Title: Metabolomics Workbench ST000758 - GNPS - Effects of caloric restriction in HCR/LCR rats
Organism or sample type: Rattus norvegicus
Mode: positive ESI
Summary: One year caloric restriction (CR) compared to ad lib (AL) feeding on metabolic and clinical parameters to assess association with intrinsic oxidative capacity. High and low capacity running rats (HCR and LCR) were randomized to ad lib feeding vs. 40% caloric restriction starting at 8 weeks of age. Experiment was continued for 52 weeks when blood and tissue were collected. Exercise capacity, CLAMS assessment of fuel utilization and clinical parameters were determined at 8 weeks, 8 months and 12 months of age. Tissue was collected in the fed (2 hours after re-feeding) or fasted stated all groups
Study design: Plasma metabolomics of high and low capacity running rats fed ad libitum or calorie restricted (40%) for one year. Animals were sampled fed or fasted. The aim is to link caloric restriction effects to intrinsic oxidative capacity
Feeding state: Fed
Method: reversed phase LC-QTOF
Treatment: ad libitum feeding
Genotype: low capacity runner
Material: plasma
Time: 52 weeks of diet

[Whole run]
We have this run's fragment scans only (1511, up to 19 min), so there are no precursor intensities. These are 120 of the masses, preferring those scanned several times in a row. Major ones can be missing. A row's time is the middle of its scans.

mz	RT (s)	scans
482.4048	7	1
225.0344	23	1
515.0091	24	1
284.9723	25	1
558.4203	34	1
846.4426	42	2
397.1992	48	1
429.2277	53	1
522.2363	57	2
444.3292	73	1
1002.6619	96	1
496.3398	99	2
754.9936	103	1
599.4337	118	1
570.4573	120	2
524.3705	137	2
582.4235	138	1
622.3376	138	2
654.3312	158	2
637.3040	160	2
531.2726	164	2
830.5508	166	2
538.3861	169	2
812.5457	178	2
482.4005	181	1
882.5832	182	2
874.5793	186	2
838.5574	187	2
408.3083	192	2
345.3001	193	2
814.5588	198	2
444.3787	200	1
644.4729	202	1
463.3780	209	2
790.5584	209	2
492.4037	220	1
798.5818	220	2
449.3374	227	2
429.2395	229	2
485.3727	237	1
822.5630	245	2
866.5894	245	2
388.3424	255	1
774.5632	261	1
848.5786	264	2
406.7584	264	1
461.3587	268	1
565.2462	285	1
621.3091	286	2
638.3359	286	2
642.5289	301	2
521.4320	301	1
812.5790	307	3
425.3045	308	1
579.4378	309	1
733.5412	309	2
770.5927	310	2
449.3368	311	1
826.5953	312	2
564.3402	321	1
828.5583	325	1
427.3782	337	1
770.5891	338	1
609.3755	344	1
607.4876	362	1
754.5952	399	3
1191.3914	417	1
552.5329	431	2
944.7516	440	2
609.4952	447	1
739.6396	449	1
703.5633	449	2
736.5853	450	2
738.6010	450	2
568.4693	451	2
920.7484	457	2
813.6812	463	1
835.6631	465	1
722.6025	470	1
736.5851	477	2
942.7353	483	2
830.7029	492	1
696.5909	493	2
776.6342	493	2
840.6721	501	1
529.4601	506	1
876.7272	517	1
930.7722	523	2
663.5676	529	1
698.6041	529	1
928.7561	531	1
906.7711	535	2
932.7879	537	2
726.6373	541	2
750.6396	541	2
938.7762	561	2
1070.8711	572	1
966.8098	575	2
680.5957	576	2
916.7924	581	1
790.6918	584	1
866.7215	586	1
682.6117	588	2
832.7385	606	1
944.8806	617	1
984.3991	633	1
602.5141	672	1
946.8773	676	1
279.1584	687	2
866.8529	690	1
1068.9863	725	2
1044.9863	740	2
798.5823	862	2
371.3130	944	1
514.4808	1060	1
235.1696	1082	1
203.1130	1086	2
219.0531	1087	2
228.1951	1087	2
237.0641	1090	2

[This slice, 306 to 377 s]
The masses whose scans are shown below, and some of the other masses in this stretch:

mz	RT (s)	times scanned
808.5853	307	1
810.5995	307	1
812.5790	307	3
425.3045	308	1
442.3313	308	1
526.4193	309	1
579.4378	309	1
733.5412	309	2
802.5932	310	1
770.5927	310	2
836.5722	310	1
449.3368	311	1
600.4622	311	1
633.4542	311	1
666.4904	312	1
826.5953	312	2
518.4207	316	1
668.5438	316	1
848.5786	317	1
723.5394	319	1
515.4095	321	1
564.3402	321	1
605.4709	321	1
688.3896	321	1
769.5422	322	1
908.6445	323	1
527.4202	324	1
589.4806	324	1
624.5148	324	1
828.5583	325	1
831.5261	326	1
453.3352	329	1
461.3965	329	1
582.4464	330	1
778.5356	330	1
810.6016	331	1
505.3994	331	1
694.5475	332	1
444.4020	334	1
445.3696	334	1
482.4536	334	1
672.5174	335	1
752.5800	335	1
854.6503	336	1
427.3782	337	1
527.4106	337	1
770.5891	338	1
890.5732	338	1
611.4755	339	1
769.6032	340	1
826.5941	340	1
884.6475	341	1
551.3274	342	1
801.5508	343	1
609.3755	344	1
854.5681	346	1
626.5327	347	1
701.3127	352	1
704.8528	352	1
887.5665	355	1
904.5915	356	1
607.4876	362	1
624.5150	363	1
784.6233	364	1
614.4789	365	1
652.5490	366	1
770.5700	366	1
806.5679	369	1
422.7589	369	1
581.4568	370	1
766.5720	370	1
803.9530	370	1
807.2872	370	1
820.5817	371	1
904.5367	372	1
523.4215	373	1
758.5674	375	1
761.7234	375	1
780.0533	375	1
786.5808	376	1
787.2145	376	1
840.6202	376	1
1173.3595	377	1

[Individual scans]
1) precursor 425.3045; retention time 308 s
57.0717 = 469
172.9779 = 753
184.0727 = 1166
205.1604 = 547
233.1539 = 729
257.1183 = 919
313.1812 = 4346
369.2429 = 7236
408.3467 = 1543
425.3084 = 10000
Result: Losses from the precursor: C4H8 to 369.2429. Fragment formulas: 369.2429 C24H33O3+, 313.1812 C20H25O3+. Ion formula probably C28H41O3+.

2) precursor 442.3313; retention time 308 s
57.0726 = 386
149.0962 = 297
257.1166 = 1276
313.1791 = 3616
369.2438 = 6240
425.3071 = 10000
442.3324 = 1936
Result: Assigned ions: 425.3071 C28H41O3+, 369.2438 C24H33O3+, 313.1791 C20H25O3+, 257.1166 C16H17O3+. Ion formula C28H44NO3+; adduct and structure open.

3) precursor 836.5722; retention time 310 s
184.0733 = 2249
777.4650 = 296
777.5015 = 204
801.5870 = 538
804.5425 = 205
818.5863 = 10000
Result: Ion formula probably C47H83NO9P+. A better scan would help confirm this.

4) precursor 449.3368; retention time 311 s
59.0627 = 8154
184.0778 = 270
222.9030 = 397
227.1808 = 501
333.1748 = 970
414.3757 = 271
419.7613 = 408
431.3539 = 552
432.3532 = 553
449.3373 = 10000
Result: Ion formula probably C26H45N2O4+. This ion alone may not settle the call.

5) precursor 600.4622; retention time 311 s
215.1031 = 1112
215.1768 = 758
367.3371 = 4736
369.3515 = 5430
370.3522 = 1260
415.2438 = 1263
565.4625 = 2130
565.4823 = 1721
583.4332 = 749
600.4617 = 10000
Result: Assigned product ions: 583.4332 C37H59O5+, 369.3515 C27H45+, 367.3371 C27H43+. Ion formula probably C37H62NO5+.

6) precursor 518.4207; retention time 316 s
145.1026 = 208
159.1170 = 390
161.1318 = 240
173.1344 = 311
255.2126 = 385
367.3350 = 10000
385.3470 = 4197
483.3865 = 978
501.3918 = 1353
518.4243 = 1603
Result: Assigned product ions: 501.3918 C32H53O4+, 483.3865 C32H51O3+, 385.3470 C27H45O+, 367.3350 C27H43+. Ion C32H56NO4+, likely [M+NH4]+ of C32H52O4; structure open. Class: Steroids and steroid derivatives.

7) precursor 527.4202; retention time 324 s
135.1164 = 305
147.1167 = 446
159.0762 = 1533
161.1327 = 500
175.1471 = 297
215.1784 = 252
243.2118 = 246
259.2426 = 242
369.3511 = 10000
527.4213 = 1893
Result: Assigned ions: 369.3511 C27H45+, 161.1327 C12H17+, 159.0762 C6H11N2O3+, 147.1167 C11H15+. Ion formula probably C33H55N2O3+.

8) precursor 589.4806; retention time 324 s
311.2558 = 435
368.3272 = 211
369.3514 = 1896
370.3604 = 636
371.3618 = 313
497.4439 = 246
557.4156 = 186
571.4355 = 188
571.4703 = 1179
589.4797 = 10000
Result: Losses from the precursor: H2O to 571.4703. Peaks explained: 571.4703 C37H63O4+, 369.3514 C27H45+. Ion formula probably C37H65O5+.

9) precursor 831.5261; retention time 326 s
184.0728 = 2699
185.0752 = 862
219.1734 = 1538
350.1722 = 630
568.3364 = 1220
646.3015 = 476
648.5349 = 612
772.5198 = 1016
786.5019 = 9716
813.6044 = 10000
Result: Ion formula probably C46H81KO8P+. This ion alone may not settle the call.

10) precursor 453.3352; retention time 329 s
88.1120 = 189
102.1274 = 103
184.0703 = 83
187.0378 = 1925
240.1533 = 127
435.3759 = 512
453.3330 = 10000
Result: Low-mass fragments fit 102.1274 C6H16N+, 88.1120 C5H14N+.

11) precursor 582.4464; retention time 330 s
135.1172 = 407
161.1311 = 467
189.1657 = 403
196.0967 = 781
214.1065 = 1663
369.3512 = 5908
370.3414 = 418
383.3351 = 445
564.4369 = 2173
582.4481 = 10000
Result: Losses from the precursor: H2O to 564.4369. Low-mass fragments fit 135.1172 C10H15+.

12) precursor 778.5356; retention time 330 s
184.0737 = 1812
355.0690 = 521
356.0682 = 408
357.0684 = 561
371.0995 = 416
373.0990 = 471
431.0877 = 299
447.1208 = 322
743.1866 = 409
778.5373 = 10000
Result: PC 36:6, C44H76NO8P, [M+H]+; phosphatidylcholine by its class-specific fragments. Only the total of carbons and double bonds is known.

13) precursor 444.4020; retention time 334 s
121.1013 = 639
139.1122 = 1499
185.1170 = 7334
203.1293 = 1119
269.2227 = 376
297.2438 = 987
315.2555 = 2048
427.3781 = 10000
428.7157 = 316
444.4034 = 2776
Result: Assigned ions: 427.3781 C26H51O4+, 315.2555 C18H35O4+, 185.1170 C10H17O3+, 139.1122 C9H15O+. Ion C26H54NO4+, likely [M+NH4]+ of C26H50O4; structure open.

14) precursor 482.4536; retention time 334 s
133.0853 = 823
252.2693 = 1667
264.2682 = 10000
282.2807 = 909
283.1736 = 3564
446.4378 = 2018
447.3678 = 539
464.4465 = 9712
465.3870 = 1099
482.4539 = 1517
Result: ceramide; Cer 18:1;O2/12:0; C30H59NO3; [M+H]+.

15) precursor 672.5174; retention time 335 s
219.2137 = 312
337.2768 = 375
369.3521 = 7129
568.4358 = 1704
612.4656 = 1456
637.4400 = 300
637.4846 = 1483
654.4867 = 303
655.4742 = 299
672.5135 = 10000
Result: Losses from the precursor: H2O + NH3 to 637.4846. Ion formula probably C39H71NNaO6+. This ion alone may not settle the call.

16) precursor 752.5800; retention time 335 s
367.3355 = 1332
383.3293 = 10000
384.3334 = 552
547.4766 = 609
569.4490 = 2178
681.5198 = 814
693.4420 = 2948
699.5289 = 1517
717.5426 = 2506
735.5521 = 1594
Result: Losses from the precursor: NH3 to 735.5521, H2O + NH3 to 717.5426.

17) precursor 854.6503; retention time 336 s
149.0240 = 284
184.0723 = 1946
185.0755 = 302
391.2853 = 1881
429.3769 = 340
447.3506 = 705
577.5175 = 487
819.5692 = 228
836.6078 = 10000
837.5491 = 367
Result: Ion formula probably C52H88NO8+. This ion alone may not settle the call.

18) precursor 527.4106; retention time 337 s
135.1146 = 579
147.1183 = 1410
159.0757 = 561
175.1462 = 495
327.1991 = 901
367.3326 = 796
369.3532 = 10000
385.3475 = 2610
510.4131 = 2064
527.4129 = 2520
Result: Fragment formulas: 385.3475 C27H45O+, 369.3532 C27H45+. Ion formula probably C34H55O4+. Class: Steroids and steroid derivatives.

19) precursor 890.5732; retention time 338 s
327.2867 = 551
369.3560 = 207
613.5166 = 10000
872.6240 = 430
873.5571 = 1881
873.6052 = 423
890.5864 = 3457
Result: PI 37:4, C46H81O13P, [M+NH4]+; phosphatidylinositol by its class-specific fragments.

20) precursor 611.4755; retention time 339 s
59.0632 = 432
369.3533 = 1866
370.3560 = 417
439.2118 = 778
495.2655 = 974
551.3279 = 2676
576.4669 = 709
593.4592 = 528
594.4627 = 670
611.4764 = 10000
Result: Ion formula probably C38H63N2O4+. This ion alone may not settle the call.

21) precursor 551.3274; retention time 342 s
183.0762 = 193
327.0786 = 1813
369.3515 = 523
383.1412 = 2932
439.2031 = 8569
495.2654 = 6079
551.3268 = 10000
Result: Losses from the precursor: C4H8 to 495.2654. Assigned ions: 495.2654 C30H40O4P+, 439.2031 C26H32O4P+, 383.1412 C22H24O4P+, 327.0786 C18H16O4P+. Tentatively bis(2,4-ditert-butylphenyl) phenyl phosphate, CC(C)(C)c1ccc(OP(=O)(Oc2ccccc2)Oc2ccc(C(C)(C)C)cc2C(C)(C)C)c(C(C)(C)C)c1 (C34H47O4P, [M+H]+). Class: Organic phosphoric acids and derivatives.
Possible structures for C34H47O4P [M+H]+ (probability): bis(2,4-ditert-butylphenyl) phenyl phosphate, CC(C)(C)c1ccc(OP(=O)(Oc2ccccc2)Oc2ccc(C(C)(C)C)cc2C(C)(C)C)c(C(C)(C)C)c1 0.55; none of these 0.45

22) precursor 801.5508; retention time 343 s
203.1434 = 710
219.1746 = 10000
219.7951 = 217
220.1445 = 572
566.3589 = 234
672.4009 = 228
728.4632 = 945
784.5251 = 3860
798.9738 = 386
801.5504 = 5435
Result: Losses from the precursor: NH3 to 784.5251. Fragments: 784.5251 C48H70N3O6+, 728.4632 C44H62N3O6+, 219.1746 C15H23O+, 203.1434 C14H19O+. Tentatively Irganox 3114, CC(C)(C)c1cc(Cn2c(=O)n(Cc3cc(C(C)(C)C)c(O)c(C(C)(C)C)c3)c(=O)n(Cc3cc(C(C)(C)C)c(O)c(C(C)(C)C)c3)c2=O)cc(C(C)(C)C)c1O (C48H69N3O6, [M+NH4]+).
Possible structures for C48H69N3O6 [M+NH4]+ (probability): Irganox 3114, CC(C)(C)c1cc(Cn2c(=O)n(Cc3cc(C(C)(C)C)c(O)c(C(C)(C)C)c3)c(=O)n(Cc3cc(C(C)(C)C)c(O)c(C(C)(C)C)c3)c2=O)cc(C(C)(C)C)c1O 0.66; none of these 0.34

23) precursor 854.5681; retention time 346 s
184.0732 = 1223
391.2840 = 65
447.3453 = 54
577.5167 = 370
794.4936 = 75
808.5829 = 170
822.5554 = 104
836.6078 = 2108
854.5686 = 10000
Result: Assigned ions: 577.5167 C37H69O4+, 184.0732 C5H15NO4P+. phosphatidylcholine; PC 42:10; C50H80NO8P; [M+H]+.

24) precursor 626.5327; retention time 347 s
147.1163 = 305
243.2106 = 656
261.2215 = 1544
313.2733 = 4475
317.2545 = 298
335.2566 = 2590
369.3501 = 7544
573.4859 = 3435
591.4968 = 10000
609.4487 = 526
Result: Fragment formulas: 591.4968 C37H67O5+, 573.4859 C37H65O4+, 335.2566 C21H35O3+, 313.2733 C19H37O3+. Ion C37H72NO6+, likely [M+NH4]+ of C37H68O6; structure open.

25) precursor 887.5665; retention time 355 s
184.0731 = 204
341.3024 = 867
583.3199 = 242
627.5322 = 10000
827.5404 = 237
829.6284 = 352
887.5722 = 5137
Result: A weak lead: PI 38:4, C47H83O13P, [M+H]+.

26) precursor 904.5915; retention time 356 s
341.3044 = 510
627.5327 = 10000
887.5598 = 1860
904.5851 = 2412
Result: Comes out with scan 25, and together they fit one molecule, C47H83O13P, as [M+H]+ there and [M+NH4]+ here. The ion is then C47H87NO13P+.

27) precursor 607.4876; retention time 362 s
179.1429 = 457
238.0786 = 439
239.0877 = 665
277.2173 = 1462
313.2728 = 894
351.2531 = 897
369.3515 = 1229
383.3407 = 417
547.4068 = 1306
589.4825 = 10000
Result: Peaks explained: 589.4825 C37H65O5+, 369.3515 C27H45+, 351.2531 C21H35O4+, 277.2173 C18H29O2+. Ion C37H67O6+, likely [M+H]+ of C37H66O6; structure open.

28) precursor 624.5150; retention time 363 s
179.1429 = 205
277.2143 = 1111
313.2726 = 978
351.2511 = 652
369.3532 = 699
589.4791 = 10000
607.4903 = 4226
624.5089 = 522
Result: Appears at about the same time as scan 27, and the two masses fit one molecule, C37H66O6, as [M+H]+ there and [M+NH4]+ here. So this ion is probably C37H70NO6+.

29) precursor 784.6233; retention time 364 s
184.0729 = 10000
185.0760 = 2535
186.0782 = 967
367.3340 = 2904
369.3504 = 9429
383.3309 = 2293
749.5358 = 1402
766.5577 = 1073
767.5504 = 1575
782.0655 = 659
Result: Peaks explained: 369.3504 C27H45+, 184.0729 C5H15NO4P+. Precursor ion composition C45H87NO7P+; no structure assigned.

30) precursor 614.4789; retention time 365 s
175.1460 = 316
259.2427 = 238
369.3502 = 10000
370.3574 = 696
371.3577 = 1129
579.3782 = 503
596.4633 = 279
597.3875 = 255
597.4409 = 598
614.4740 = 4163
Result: Ion formula probably C38H64NO5+. A better scan would help confirm this.

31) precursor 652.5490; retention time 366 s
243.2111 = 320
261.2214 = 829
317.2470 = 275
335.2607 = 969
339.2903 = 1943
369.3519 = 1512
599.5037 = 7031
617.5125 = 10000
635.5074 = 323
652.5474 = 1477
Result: Losses from the precursor: H2O + NH3 to 617.5125. Fragment formulas: 617.5125 C39H69O5+, 599.5037 C39H67O4+, 339.2903 C21H39O3+, 261.2214 C18H29O+. Ion formula probably C39H74NO6+.

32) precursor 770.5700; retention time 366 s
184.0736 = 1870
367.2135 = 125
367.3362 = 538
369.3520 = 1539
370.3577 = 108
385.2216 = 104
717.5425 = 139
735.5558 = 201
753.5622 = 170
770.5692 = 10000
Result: Assigned product ions: 717.5425 C40H78O8P+, 369.3520 C27H45+, 367.3362 C27H43+, 184.0736 C5H15NO4P+. Ion formula probably C43H81NO8P+.

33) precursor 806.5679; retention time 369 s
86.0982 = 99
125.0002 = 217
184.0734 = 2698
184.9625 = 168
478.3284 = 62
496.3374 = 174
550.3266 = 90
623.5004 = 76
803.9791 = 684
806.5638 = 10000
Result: Assigned product ions: 496.3374 C24H51NO7P+, 184.0734 C5H15NO4P+, 125.0002 C2H6O4P+. Fragments are those of a phosphatidylcholine. Mass fits PC 38:6, C46H80NO8P, as [M+H]+.

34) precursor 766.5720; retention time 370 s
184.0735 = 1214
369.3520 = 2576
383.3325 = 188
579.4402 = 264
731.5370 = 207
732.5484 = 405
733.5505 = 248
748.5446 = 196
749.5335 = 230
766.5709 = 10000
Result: Ion formula probably C44H81NO7P+. A better scan would help confirm this.

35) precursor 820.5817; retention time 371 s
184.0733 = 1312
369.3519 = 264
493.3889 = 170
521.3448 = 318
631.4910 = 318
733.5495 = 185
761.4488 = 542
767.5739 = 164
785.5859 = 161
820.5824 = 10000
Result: Assigned product ions: 493.3889 C30H53O5+, 369.3519 C27H45+, 184.0733 C5H15NO4P+. Ion formula probably C47H83NO8P+.

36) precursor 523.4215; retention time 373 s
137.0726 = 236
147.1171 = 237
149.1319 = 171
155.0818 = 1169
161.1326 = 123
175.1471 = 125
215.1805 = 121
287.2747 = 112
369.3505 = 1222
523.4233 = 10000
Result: Low-mass fragments fit 161.1326 C12H17+, 147.1171 C11H15+.

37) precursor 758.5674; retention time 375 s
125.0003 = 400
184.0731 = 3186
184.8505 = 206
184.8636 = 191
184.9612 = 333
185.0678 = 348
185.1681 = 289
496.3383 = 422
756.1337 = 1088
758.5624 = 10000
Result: Fragments: 496.3383 C24H51NO7P+, 184.0731 C5H15NO4P+, 125.0003 C2H6O4P+. phosphatidylcholine; PC 34:2; C42H80NO8P; [M+H]+.

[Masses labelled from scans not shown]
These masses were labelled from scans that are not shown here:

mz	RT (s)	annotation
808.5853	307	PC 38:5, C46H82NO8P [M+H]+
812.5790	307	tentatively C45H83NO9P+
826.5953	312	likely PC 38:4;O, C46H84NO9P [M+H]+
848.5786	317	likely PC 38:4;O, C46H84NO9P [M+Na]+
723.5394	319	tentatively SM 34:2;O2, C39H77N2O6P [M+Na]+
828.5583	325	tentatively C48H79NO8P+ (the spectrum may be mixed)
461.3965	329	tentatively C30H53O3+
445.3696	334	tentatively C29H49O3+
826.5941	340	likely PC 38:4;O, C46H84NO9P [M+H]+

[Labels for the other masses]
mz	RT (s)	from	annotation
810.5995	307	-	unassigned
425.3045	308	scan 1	tentatively C28H41O3+
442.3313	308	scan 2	C28H44NO3+
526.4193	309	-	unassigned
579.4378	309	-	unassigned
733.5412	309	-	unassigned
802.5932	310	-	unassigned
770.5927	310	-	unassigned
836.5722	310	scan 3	tentatively C47H83NO9P+
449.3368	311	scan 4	tentatively C26H45N2O4+
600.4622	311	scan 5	tentatively C37H62NO5+
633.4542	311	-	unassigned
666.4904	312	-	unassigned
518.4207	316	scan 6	probably C32H52O4 [M+NH4]+
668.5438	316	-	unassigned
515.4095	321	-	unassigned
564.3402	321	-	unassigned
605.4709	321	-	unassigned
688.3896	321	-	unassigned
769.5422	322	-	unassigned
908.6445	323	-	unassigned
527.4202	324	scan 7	tentatively C33H55N2O3+
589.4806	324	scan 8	tentatively C37H65O5+
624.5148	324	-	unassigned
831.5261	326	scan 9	tentatively C46H81KO8P+
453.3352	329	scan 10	unassigned
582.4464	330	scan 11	unassigned
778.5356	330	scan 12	PC 36:6, C44H76NO8P [M+H]+
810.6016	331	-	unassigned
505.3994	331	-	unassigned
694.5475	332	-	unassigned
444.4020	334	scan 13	probably C26H50O4 [M+NH4]+
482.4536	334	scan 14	Cer 18:1;O2/12:0, C30H59NO3 [M+H]+
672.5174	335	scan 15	tentatively C39H71NNaO6+
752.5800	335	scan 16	unassigned
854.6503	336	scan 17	tentatively C52H88NO8+
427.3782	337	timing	probably [M+H]+ of the molecule that gives 444.4020 (C26H50O4)
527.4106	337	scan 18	tentatively C34H55O4+
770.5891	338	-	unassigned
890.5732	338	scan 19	PI 37:4, C46H81O13P [M+NH4]+
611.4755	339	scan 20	tentatively C38H63N2O4+
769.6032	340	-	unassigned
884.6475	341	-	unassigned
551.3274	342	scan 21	tentatively bis(2,4-ditert-butylphenyl) phenyl phosphate, C34H47O4P [M+H]+, usually a lab contaminant
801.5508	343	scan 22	tentatively Irganox 3114, C48H69N3O6 [M+NH4]+, usually a lab contaminant
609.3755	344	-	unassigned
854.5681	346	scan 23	PC 42:10, C50H80NO8P [M+H]+
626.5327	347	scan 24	probably C37H68O6 [M+NH4]+
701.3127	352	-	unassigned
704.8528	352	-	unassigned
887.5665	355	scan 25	tentatively PI 38:4, C47H83O13P [M+H]+
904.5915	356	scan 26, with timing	probably [M+NH4]+ of the molecule that gives 887.5665 (tentatively PI 38:4)
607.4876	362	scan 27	probably C37H66O6 [M+H]+
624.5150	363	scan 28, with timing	probably [M+NH4]+ of the molecule that gives 607.4876 (C37H66O6)
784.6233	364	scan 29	C45H87NO7P+
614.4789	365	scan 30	tentatively C38H64NO5+
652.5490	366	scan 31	tentatively C39H74NO6+
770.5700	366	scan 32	tentatively C43H81NO8P+
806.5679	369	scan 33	PC 38:6, C46H80NO8P [M+H]+
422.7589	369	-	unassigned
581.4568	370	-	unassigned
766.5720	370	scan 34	tentatively C44H81NO7P+
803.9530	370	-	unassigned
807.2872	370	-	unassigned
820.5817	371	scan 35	tentatively C47H83NO8P+
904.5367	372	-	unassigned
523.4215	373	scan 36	unassigned
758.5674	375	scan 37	PC 34:2, C42H80NO8P [M+H]+
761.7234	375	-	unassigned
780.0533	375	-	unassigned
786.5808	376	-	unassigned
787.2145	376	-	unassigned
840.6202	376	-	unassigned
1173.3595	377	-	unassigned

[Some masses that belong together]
- At 334 s, 2 masses probably come from one molecule, C26H50O4: 444.4020 [M+NH4]+ and 427.3782 [M+H]+.
- At 355 s, 2 masses probably come from one molecule, tentatively PI 38:4 (C47H83O13P): 887.5665 [M+H]+ and 904.5915 [M+NH4]+.
- At 362 s, 2 masses probably come from one molecule, C37H66O6: 607.4876 [M+H]+ and 624.5150 [M+NH4]+.